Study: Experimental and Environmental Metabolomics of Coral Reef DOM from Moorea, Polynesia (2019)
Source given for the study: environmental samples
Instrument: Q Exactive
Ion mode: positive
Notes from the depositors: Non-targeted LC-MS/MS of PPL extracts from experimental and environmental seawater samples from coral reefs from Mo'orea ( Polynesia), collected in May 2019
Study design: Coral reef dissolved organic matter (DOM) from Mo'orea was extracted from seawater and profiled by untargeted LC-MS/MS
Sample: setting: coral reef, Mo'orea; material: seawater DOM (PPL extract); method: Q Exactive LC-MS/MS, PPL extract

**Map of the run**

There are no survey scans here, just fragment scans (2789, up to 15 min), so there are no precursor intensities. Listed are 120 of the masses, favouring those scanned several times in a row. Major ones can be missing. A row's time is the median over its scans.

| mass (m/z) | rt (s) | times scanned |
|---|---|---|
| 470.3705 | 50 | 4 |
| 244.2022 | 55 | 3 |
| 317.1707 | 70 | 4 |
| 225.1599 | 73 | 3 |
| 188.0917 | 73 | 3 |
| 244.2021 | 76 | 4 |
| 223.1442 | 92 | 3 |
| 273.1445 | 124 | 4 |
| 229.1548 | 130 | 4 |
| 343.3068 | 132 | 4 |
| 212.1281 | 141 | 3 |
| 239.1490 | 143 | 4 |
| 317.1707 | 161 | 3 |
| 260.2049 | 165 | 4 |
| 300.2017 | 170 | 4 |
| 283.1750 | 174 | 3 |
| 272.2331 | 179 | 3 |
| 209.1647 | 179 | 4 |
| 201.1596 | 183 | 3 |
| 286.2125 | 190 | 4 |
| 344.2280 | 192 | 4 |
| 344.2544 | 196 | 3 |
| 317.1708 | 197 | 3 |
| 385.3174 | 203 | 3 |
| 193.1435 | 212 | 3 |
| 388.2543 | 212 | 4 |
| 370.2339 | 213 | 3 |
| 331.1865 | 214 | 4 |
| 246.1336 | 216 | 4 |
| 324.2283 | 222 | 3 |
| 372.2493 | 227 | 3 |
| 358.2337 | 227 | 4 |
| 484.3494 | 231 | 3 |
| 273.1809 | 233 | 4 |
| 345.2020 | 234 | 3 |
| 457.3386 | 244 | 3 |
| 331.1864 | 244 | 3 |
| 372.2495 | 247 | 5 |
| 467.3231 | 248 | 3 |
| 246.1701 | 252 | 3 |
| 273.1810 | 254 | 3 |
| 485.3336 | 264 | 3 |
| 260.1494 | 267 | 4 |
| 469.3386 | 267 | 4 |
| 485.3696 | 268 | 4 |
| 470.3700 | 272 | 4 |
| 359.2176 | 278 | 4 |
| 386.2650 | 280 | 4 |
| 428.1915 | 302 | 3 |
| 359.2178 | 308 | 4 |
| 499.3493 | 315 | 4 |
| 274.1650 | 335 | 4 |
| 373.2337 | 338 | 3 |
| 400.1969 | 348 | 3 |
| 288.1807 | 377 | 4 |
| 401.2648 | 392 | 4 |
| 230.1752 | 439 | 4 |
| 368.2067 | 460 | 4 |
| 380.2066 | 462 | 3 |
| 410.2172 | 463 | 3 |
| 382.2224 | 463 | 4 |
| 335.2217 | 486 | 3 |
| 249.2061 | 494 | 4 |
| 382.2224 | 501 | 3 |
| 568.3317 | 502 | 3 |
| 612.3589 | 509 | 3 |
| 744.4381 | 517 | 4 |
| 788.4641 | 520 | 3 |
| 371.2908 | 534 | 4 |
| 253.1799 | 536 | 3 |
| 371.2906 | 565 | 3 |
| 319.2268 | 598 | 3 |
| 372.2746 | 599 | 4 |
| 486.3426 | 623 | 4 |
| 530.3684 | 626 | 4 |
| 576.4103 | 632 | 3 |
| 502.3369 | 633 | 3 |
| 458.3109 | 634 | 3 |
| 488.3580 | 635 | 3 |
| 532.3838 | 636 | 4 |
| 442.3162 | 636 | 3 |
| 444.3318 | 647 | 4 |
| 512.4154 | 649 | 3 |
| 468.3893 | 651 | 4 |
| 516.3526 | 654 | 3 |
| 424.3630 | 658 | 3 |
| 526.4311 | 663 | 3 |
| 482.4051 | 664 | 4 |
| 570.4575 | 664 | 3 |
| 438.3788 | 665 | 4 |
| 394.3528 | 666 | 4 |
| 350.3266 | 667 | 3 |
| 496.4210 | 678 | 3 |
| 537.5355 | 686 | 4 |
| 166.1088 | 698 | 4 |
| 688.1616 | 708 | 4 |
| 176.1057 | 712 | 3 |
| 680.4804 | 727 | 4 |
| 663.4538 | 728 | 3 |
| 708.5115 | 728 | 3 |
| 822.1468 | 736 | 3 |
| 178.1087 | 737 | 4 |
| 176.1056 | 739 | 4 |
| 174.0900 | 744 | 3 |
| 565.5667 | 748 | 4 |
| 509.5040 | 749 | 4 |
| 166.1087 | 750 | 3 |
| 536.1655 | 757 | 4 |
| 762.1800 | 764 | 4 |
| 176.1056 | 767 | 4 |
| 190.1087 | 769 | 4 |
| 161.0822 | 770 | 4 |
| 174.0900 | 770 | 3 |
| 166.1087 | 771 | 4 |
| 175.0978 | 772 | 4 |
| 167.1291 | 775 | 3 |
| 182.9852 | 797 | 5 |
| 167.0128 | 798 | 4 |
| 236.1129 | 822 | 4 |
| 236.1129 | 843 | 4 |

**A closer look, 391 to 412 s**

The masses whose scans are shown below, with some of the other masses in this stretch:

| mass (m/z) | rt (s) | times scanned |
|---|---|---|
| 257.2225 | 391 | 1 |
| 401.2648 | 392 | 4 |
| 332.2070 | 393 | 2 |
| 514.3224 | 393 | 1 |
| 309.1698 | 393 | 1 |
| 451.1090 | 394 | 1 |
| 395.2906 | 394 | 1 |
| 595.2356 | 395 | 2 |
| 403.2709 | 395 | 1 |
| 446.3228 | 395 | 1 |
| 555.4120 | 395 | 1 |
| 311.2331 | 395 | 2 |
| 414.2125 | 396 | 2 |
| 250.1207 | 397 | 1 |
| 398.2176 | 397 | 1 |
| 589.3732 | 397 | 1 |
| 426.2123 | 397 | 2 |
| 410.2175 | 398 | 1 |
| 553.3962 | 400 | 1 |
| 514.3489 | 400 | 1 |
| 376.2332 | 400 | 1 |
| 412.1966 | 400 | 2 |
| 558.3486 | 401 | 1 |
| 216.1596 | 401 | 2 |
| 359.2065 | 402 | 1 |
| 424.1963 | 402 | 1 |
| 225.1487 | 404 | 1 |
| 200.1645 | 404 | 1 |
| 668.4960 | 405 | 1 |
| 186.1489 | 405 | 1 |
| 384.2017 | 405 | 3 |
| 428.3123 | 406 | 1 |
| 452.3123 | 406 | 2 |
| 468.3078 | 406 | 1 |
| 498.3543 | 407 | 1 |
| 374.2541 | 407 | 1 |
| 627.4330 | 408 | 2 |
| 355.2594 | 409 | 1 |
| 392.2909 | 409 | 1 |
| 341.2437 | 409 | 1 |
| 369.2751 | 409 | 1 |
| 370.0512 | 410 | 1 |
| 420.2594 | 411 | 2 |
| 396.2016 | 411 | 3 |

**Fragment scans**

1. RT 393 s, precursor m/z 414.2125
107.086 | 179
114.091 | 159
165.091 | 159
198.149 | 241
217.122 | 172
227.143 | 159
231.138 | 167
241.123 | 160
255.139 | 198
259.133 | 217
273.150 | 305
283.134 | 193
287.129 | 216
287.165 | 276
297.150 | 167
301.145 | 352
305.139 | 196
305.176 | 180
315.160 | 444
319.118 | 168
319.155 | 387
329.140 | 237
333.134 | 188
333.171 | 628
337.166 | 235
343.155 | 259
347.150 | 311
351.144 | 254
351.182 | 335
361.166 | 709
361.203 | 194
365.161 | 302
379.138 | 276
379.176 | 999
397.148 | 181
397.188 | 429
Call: Composition C20H32NO8+; not identified further. Confidence 0.99.
Peak formulas, by exact mass: 107.086 = C8H11+; 165.091 = C10H13O2+; 198.149 = C11H20NO2+; 217.122 = C14H17O2+; 227.143 = C16H19O+; 231.138 = C15H19O2+; 287.129 = C17H19O4+; 287.165 = C18H23O3+; 297.150 = C19H21O3+; 301.145 = C18H21O4+; 305.139 = C17H21O5+; 305.176 = C18H25O4+; 315.160 = C19H23O4+; 319.118 = C17H19O6+; 333.134 = C18H21O6+; 333.171 = C19H25O5+; 337.166 = C18H25O6+ (loss of C2H7NO2); 343.155 = C20H23O5+; 347.150 = C19H23O6+; 351.144 = C18H23O7+; 361.166 = C20H25O6+ (loss of 2 H2O + NH3); 379.176 = C20H27O7+ (loss of H2O + NH3)

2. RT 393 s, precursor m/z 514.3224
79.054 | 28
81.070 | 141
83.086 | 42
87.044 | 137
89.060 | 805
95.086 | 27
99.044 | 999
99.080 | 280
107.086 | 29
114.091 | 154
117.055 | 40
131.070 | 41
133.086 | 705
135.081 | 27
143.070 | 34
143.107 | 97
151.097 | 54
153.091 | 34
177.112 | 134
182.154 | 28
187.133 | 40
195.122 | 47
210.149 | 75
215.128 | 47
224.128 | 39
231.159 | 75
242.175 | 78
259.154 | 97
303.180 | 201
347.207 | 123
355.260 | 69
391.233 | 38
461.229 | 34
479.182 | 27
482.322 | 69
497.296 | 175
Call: Ion C23H48NO11+, likely [M+NH4]+ of C23H44O11; structure open. Confidence 0.95.
Peak formulas, by exact mass: 81.070 = C6H9+; 83.086 = C6H11+; 87.044 = C4H7O2+; 89.060 = C4H9O2+; 99.044 = C5H7O2+; 99.080 = C6H11O+; 117.055 = C5H9O3+; 131.070 = C6H11O3+; 133.086 = C6H13O3+; 143.107 = C8H15O2+; 151.097 = C6H15O4+; 177.112 = C8H17O4+; 195.122 = C8H19O5+; 210.149 = C12H20NO2+; 215.128 = C11H19O4+; 231.159 = C12H23O4+; 242.175 = C13H24NO3+; 259.154 = C13H23O5+; 497.296 = C23H45O11+ (loss of NH3)

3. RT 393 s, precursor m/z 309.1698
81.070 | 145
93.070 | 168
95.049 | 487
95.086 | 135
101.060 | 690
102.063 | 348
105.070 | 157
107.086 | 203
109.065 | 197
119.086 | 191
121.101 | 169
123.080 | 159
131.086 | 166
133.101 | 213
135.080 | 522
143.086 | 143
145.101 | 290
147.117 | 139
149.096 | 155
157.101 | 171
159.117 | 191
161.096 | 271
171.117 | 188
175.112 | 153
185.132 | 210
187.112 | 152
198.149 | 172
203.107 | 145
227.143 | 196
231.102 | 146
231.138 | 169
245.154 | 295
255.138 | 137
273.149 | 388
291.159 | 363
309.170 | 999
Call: Ion C17H25O5+, likely [M+H]+ of C17H24O5; structure open. Confidence 0.82.
Peak formulas, by exact mass: 81.070 = C6H9+; 93.070 = C7H9+; 95.049 = C6H7O+; 95.086 = C7H11+; 101.060 = C5H9O2+; 105.070 = C8H9+; 107.086 = C8H11+; 109.065 = C7H9O+; 119.086 = C9H11+; 121.101 = C9H13+; 123.080 = C8H11O+; 131.086 = C10H11+; 133.101 = C10H13+; 135.080 = C9H11O+; 143.086 = C11H11+; 145.101 = C11H13+; 147.117 = C11H15+; 149.096 = C10H13O+; 157.101 = C12H13+; 159.117 = C12H15+; 161.096 = C11H13O+; 171.117 = C13H15+; 175.112 = C12H15O+; 185.132 = C14H17+; 187.112 = C13H15O+; 203.107 = C13H15O2+; 227.143 = C16H19O+; 231.102 = C14H15O3+; 231.138 = C15H19O2+ (loss of C2H6O3); 245.154 = C16H21O2+ (loss of CH2O2 + H2O); 255.138 = C17H19O2+ (loss of 3 H2O); 273.149 = C17H21O3+ (loss of 2 H2O); 291.159 = C17H23O4+ (loss of H2O); 309.170 = C17H25O5+ precursor

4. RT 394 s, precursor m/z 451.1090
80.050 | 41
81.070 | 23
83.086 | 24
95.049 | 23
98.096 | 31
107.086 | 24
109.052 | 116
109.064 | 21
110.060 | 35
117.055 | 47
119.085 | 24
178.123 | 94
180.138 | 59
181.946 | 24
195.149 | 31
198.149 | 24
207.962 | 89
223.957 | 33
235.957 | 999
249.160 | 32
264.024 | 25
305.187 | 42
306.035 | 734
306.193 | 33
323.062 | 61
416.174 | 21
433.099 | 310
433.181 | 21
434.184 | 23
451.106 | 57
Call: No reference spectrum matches. Candidate ion formulas, none certain: C21H24ClN2O5S+, score 0.46. Mass differences fit H2O to 433.099.

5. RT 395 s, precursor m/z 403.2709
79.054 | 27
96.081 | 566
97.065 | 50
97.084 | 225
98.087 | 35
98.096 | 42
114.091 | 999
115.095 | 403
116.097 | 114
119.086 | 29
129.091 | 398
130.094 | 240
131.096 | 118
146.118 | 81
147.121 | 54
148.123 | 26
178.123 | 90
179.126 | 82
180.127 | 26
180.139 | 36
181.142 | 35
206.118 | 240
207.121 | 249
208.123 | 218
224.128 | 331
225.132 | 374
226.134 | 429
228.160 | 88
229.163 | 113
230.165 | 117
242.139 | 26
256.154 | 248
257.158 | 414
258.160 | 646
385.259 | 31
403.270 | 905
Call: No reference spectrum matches. Candidate ion formulas, none certain: C22H35N4O3+, score 0.50. The first would be C22H34N4O3 as [M+H]+. Under C22H35N4O3+: fragments: 258.160 C15H20N3O+, 230.165 C14H20N3+, 228.160 C12H22NO3+, 226.134 C14H16N3+, 224.128 C12H18NO3+, 206.118 C12H16NO2+, 178.123 C11H16NO+, 146.118 C7H16NO2+, 129.091 C7H13O2+, 114.091 C6H12NO+, 98.096 C6H12N+, 97.065 C6H9O+, 96.081 C6H10N+.

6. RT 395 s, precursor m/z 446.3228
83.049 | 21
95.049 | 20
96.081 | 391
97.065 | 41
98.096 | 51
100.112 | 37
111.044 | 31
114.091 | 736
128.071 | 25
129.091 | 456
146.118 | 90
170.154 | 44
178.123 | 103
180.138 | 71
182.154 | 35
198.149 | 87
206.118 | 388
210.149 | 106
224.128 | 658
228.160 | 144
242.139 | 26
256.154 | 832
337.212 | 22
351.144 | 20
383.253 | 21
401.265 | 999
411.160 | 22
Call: Ion formula probably C22H44N3O6+. Confidence 0.69.
Peak formulas, by exact mass: 96.081 = C6H10N+; 97.065 = C6H9O+; 98.096 = C6H12N+; 114.091 = C6H12NO+; 129.091 = C7H13O2+; 146.118 = C7H16NO2+; 170.154 = C10H20NO+; 178.123 = C11H16NO+; 180.138 = C11H18NO+; 198.149 = C11H20NO2+; 206.118 = C12H16NO2+; 210.149 = C12H20NO2+; 224.128 = C12H18NO3+; 228.160 = C12H22NO3+; 256.154 = C13H22NO4+; 401.265 = C20H37N2O6+ (loss of C2H7N)

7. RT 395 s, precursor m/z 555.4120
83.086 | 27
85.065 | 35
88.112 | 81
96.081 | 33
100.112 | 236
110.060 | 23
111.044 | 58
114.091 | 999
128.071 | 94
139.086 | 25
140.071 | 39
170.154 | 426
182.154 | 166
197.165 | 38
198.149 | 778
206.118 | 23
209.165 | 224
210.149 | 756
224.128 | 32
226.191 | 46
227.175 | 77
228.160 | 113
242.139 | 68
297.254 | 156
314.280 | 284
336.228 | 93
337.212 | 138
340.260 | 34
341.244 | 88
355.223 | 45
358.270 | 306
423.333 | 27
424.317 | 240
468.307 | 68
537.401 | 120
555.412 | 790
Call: Ion C29H55N4O6+, likely [M+H]+ of C29H54N4O6; structure open. Confidence 0.99. Class: Fatty Acyls.
Peak formulas, by exact mass: 88.112 = C5H14N+; 100.112 = C6H14N+; 111.044 = C6H7O2+; 114.091 = C6H12NO+; 128.071 = C6H10NO2+; 170.154 = C10H20NO+; 182.154 = C11H20NO+; 198.149 = C11H20NO2+; 209.165 = C12H21N2O+; 210.149 = C12H20NO2+; 226.191 = C12H24N3O+; 227.175 = C12H23N2O2+; 228.160 = C12H22NO3+; 242.139 = C12H20NO4+; 297.254 = C17H33N2O2+; 314.280 = C17H36N3O2+; 336.228 = C18H30N3O3+; 337.212 = C18H29N2O4+; 341.244 = C18H33N2O4+; 355.223 = C18H31N2O5+; 358.270 = C18H36N3O4+; 424.317 = C23H42N3O4+; 468.307 = C24H42N3O6+ (loss of C5H13N); 537.401 = C29H53N4O5+ (loss of H2O); 555.412 = C29H55N4O6+ precursor

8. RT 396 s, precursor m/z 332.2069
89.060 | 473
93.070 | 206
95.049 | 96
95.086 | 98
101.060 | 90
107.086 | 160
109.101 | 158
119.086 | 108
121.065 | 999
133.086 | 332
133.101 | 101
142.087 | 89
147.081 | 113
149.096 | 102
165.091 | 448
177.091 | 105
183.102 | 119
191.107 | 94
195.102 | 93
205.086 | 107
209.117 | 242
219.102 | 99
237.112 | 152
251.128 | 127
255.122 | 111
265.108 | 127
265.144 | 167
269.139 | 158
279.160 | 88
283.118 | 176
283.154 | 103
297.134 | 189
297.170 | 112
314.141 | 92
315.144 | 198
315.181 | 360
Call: Ion C16H30NO6+, likely [M+NH4]+ of C16H26O6; structure open. Confidence 0.98.
Possible structures for C16H26O6 [M+NH4]+ (probability): 2-[2-[2-[2-(2-phenoxyethoxy)ethoxy]ethoxy]ethoxy]ethanol, OCCOCCOCCOCCOCCOc1ccccc1 (0.44); 2,5,8,11,14,17-hexaoxabicyclo[16.4.0]docosa-19,21-diene, C1=CC2OCCOCCOCCOCCOCCOC2C=C1 (0.03); not listed (0.53)
Peak formulas, by exact mass: 89.060 = C4H9O2+; 93.070 = C7H9+; 95.049 = C6H7O+; 95.086 = C7H11+; 101.060 = C5H9O2+; 107.086 = C8H11+; 109.101 = C8H13+; 119.086 = C9H11+; 121.065 = C8H9O+; 133.086 = C6H13O3+; 133.101 = C10H13+; 147.081 = C10H11O+; 149.096 = C10H13O+; 165.091 = C10H13O2+; 177.091 = C11H13O2+; 183.102 = C10H15O3+; 219.102 = C13H15O3+; 237.112 = C13H17O4+; 251.128 = C14H19O4+; 255.122 = C13H19O5+; 265.144 = C15H21O4+; 269.139 = C14H21O5+; 279.160 = C16H23O4+ (loss of 2 H2O + NH3); 283.154 = C15H23O5+; 297.170 = C16H25O5+ (loss of H2O + NH3); 315.181 = C16H27O6+ (loss of NH3)

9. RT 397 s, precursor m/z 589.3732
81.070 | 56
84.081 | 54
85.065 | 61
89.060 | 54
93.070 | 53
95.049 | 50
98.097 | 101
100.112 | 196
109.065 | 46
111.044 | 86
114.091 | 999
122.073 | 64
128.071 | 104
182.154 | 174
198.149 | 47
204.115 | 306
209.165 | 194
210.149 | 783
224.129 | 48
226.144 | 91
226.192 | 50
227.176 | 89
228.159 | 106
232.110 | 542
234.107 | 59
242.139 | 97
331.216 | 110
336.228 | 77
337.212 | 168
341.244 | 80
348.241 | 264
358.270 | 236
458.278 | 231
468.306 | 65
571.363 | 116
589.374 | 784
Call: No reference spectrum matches. Formula: undetermined. Mass differences fit H2O to 571.363. Fragments with one fitting formula: 128.071 C6H10NO2+, 114.091 C6H12NO+, 111.044 C6H7O2+, 100.112 C6H14N+, 98.097 C6H12N+, 93.070 C7H9+, 89.060 C4H9O2+, 85.065 C5H9O+, 84.081 C5H10N+, 81.070 C6H9+.

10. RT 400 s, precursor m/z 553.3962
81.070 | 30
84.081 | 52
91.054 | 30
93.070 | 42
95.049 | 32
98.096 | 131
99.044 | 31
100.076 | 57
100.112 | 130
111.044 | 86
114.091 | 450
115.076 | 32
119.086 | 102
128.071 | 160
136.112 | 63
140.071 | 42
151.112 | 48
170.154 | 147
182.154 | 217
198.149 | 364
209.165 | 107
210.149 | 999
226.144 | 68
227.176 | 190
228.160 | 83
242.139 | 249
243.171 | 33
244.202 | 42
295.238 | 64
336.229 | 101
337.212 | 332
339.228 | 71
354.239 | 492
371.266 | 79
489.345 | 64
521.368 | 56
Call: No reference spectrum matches. Candidate ion formulas, none certain: C29H53N4O6+, score 0.74. The first would be C29H52N4O6 as [M+H]+. Under C29H53N4O6+: assigned ions: 371.266 C18H35N4O4+, 354.239 C18H32N3O4+, 339.228 C18H31N2O4+, 337.212 C18H29N2O4+, 336.229 C18H30N3O3+, 295.238 C17H31N2O2+, 244.202 C12H26N3O2+, 242.139 C12H20NO4+, 228.160 C12H22NO3+, 227.176 C12H23N2O2+, 226.144 C12H20NO3+, 210.149 C12H20NO2+, 209.165 C12H21N2O+, 198.149 C11H20NO2+, 182.154 C11H20NO+, 170.154 C10H20NO+, 151.112 C10H15O+, 140.071 C7H10NO2+, 136.112 C9H14N+, 128.071 C6H10NO2+, 119.086 C9H11+, 114.091 C6H12NO+, 111.044 C6H7O2+, 100.112 C6H14N+, 100.076 C5H10NO+, 98.096 C6H12N+, 93.070 C7H9+, 84.081 C5H10N+.

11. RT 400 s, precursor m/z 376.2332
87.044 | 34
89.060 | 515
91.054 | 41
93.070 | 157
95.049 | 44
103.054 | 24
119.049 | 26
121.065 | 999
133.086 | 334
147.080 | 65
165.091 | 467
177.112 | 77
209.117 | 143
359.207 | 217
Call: Likely OCCOCCOCCOCCOCCOCCOc1ccccc1 (C18H30O7, [M+NH4]+). Confidence 0.78.
Possible structures for C18H30O7 [M+NH4]+ (probability): OCCOCCOCCOCCOCCOCCOc1ccccc1 (0.78); not listed (0.22)
Peak formulas, by exact mass: 89.060 = C4H9O2+; 91.054 = C7H7+; 93.070 = C7H9+; 95.049 = C6H7O+; 121.065 = C8H9O+; 133.086 = C6H13O3+; 147.080 = C10H11O+; 165.091 = C10H13O2+; 177.112 = C8H17O4+; 359.207 = C18H31O7+ (loss of NH3)

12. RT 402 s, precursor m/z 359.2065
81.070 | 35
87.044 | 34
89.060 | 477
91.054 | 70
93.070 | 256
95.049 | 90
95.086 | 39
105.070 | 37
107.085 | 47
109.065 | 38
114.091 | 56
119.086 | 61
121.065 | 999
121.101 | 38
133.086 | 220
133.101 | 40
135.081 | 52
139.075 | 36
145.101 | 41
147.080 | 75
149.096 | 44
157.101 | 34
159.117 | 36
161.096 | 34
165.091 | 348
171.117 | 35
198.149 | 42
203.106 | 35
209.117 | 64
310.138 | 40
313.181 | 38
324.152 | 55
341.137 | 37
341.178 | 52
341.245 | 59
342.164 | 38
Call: Elutes with scan 11, and together they fit one molecule, C18H30O7, as [M+NH4]+ there and [M+H]+ here. [M+H]+ of C18H30O7; best candidate, uncertain: OCCOCCOCCOCCOCCOCCOc1ccccc1. Confidence 0.64.
Possible structures for C18H30O7 [M+H]+ (probability): OCCOCCOCCOCCOCCOCCOc1ccccc1 (0.64); not listed (0.36)
Peak formulas, by exact mass: 89.060 = C4H9O2+; 91.054 = C7H7+; 93.070 = C7H9+; 95.049 = C6H7O+; 107.085 = C8H11+; 119.086 = C9H11+; 121.065 = C8H9O+; 133.086 = C6H13O3+; 133.101 = C10H13+; 135.081 = C9H11O+; 145.101 = C11H13+; 147.080 = C10H11O+; 149.096 = C10H13O+; 165.091 = C10H13O2+; 209.117 = C12H17O3+

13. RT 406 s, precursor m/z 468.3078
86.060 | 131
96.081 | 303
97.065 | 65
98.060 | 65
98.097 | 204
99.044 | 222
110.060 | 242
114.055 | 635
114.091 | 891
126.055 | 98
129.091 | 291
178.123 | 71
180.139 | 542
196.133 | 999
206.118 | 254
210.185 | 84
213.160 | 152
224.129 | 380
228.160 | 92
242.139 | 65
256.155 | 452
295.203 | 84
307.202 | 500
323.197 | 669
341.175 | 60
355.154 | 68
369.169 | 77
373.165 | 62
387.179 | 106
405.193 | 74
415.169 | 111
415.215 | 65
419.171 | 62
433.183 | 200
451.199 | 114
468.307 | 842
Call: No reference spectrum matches. Formula: undetermined. Fragments with one fitting formula: 129.091 C7H13O2+, 126.055 C6H8NO2+, 114.091 C6H12NO+, 114.055 C5H8NO2+, 110.060 C6H8NO+, 99.044 C5H7O2+, 98.097 C6H12N+, 98.060 C5H8NO+, 97.065 C6H9O+, 96.081 C6H10N+, 86.060 C4H8NO+.

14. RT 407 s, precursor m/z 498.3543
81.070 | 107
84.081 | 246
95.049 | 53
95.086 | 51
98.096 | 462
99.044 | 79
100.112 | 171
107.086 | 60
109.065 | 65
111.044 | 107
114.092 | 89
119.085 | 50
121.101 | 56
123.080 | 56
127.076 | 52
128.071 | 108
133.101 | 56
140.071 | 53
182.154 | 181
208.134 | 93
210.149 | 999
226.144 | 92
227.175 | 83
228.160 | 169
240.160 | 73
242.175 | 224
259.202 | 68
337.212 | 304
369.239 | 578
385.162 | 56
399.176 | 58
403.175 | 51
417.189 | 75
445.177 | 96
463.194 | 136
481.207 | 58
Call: Ion C26H48N3O6+, likely [M+H]+ of C26H47N3O6; structure open. Confidence 0.71.
Peak formulas, by exact mass: 81.070 = C6H9+; 84.081 = C5H10N+; 95.049 = C6H7O+; 95.086 = C7H11+; 98.096 = C6H12N+; 99.044 = C5H7O2+; 100.112 = C6H14N+; 107.086 = C8H11+; 109.065 = C7H9O+; 111.044 = C6H7O2+; 114.092 = C6H12NO+; 119.085 = C9H11+; 121.101 = C9H13+; 123.080 = C8H11O+; 127.076 = C7H11O2+; 128.071 = C6H10NO2+; 133.101 = C10H13+; 140.071 = C7H10NO2+; 182.154 = C11H20NO+; 208.134 = C12H18NO2+; 210.149 = C12H20NO2+; 226.144 = C12H20NO3+; 227.175 = C12H23N2O2+; 228.160 = C12H22NO3+; 240.160 = C13H22NO3+; 242.175 = C13H24NO3+; 259.202 = C13H27N2O3+; 337.212 = C18H29N2O4+; 369.239 = C19H33N2O5+

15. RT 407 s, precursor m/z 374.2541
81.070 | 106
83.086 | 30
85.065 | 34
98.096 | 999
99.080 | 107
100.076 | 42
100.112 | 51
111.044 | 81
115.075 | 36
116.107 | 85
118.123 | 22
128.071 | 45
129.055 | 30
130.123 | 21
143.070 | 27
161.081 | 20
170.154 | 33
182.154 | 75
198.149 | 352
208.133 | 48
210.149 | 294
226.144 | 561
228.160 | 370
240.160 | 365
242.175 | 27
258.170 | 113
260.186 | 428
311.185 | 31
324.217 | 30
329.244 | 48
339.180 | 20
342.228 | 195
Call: Ion formula probably C19H36NO6+. Another ion of the same compound would help confirm this. Confidence 0.63.
Peak formulas, by exact mass: 81.070 = C6H9+; 98.096 = C6H12N+; 99.080 = C6H11O+; 100.076 = C5H10NO+; 100.112 = C6H14N+; 111.044 = C6H7O2+; 116.107 = C6H14NO+; 128.071 = C6H10NO2+; 182.154 = C11H20NO+; 198.149 = C11H20NO2+; 210.149 = C12H20NO2+; 226.144 = C12H20NO3+; 228.160 = C12H22NO3+; 240.160 = C13H22NO3+; 258.170 = C13H24NO4+; 260.186 = C13H26NO4+; 342.228 = C18H32NO5+ (loss of CH4O)

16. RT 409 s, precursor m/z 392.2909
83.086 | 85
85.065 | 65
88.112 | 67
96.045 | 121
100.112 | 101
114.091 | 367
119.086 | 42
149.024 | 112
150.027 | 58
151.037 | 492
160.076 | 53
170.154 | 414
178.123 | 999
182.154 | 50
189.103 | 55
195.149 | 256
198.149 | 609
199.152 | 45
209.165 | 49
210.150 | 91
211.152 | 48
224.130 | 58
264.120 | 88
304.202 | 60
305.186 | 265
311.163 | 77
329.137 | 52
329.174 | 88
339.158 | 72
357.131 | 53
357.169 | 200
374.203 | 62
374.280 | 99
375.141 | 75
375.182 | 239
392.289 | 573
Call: Ion formula probably C22H38N3O3+. Confidence 0.72.
Peak formulas, by exact mass: 83.086 = C6H11+; 85.065 = C5H9O+; 88.112 = C5H14N+; 96.045 = C5H6NO+; 100.112 = C6H14N+; 114.091 = C6H12NO+; 119.086 = C9H11+; 149.024 = C8H5O3+; 160.076 = C10H10NO+; 170.154 = C10H20NO+; 178.123 = C11H16NO+; 182.154 = C11H20NO+; 189.103 = C11H13N2O+; 195.149 = C11H19N2O+; 198.149 = C11H20NO2+; 209.165 = C12H21N2O+; 210.150 = C12H20NO2+; 304.202 = C17H26N3O2+ (loss of C5H12O); 305.186 = C17H25N2O3+ (loss of C5H13N); 374.280 = C22H36N3O2+ (loss of H2O); 392.289 = C22H38N3O3+ precursor

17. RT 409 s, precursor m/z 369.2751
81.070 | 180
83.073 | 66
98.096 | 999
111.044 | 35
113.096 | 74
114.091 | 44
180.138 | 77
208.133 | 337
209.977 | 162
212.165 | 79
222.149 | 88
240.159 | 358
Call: Ion C20H37N2O4+, likely [M+H]+ of C20H36N2O4; structure open. Confidence 0.82.
Peak formulas, by exact mass: 81.070 = C6H9+; 98.096 = C6H12N+; 113.096 = C7H13O+; 114.091 = C6H12NO+; 180.138 = C11H18NO+; 208.133 = C12H18NO2+; 212.165 = C12H22NO2+; 222.149 = C13H20NO2+; 240.159 = C13H22NO3+

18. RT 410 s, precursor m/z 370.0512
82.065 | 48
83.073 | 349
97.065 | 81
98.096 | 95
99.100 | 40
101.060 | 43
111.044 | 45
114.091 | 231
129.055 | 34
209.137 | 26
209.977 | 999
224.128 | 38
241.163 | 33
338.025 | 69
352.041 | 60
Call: Reads as metal adduct ion. Confidence 0.50.

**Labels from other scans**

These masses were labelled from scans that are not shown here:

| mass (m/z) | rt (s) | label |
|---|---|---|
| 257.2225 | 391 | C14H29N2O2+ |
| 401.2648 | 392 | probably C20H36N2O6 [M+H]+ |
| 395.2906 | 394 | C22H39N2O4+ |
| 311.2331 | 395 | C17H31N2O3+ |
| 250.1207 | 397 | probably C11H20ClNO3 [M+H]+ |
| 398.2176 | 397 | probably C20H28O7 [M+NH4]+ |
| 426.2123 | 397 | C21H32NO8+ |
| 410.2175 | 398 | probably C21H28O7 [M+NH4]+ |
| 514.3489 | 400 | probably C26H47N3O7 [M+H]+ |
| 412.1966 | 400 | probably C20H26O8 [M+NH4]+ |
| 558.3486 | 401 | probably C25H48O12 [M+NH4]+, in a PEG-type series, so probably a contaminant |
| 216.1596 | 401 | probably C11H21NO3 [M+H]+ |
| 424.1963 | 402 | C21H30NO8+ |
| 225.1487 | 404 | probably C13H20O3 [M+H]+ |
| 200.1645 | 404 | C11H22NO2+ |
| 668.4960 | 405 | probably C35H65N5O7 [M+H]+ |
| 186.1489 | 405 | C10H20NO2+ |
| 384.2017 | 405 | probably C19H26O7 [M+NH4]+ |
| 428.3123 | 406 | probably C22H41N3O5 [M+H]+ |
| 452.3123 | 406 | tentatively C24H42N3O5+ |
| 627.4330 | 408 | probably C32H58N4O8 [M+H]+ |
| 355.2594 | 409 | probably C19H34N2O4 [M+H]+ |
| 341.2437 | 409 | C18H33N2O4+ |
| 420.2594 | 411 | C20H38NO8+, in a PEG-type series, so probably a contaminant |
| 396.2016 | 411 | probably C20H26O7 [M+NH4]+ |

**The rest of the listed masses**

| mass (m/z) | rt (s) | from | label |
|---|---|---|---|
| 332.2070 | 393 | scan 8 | probably C16H26O6 [M+NH4]+, in a PEG-type series, so probably a contaminant |
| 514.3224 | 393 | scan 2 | probably C23H44O11 [M+NH4]+, in a PEG-type series, so probably a contaminant |
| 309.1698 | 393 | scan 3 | probably C17H24O5 [M+H]+ |
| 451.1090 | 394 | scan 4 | unassigned |
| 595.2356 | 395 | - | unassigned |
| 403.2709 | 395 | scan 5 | unassigned |
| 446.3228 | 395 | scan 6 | tentatively C22H44N3O6+ |
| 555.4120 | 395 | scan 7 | probably C29H54N4O6 [M+H]+ |
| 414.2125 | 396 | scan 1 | C20H32NO8+ |
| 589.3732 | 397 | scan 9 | unassigned |
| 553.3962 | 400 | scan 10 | unassigned |
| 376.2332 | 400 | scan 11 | likely OCCOCCOCCOCCOCCOCCOc1ccccc1, C18H30O7 [M+NH4]+, usually a lab contaminant |
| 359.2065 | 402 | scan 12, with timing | probably [M+H]+ of the molecule that gives 376.2332 (likely OCCOCCOCCOCCOCCOCCOc1ccccc1), usually a lab contaminant |
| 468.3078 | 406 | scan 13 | unassigned |
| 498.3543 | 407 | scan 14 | probably C26H47N3O6 [M+H]+ |
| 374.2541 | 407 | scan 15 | tentatively C19H36NO6+ |
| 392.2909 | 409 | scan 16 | tentatively C22H38N3O3+ |
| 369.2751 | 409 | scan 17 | probably C20H36N2O4 [M+H]+ |
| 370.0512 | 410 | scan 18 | probably a metal adduct ion |

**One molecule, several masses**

- At 400 s, 2 masses probably come from one molecule, likely OCCOCCOCCOCCOCCOCCOc1ccccc1 (C18H30O7), usually a lab contaminant: 376.2332 [M+NH4]+ and 359.2065 [M+H]+.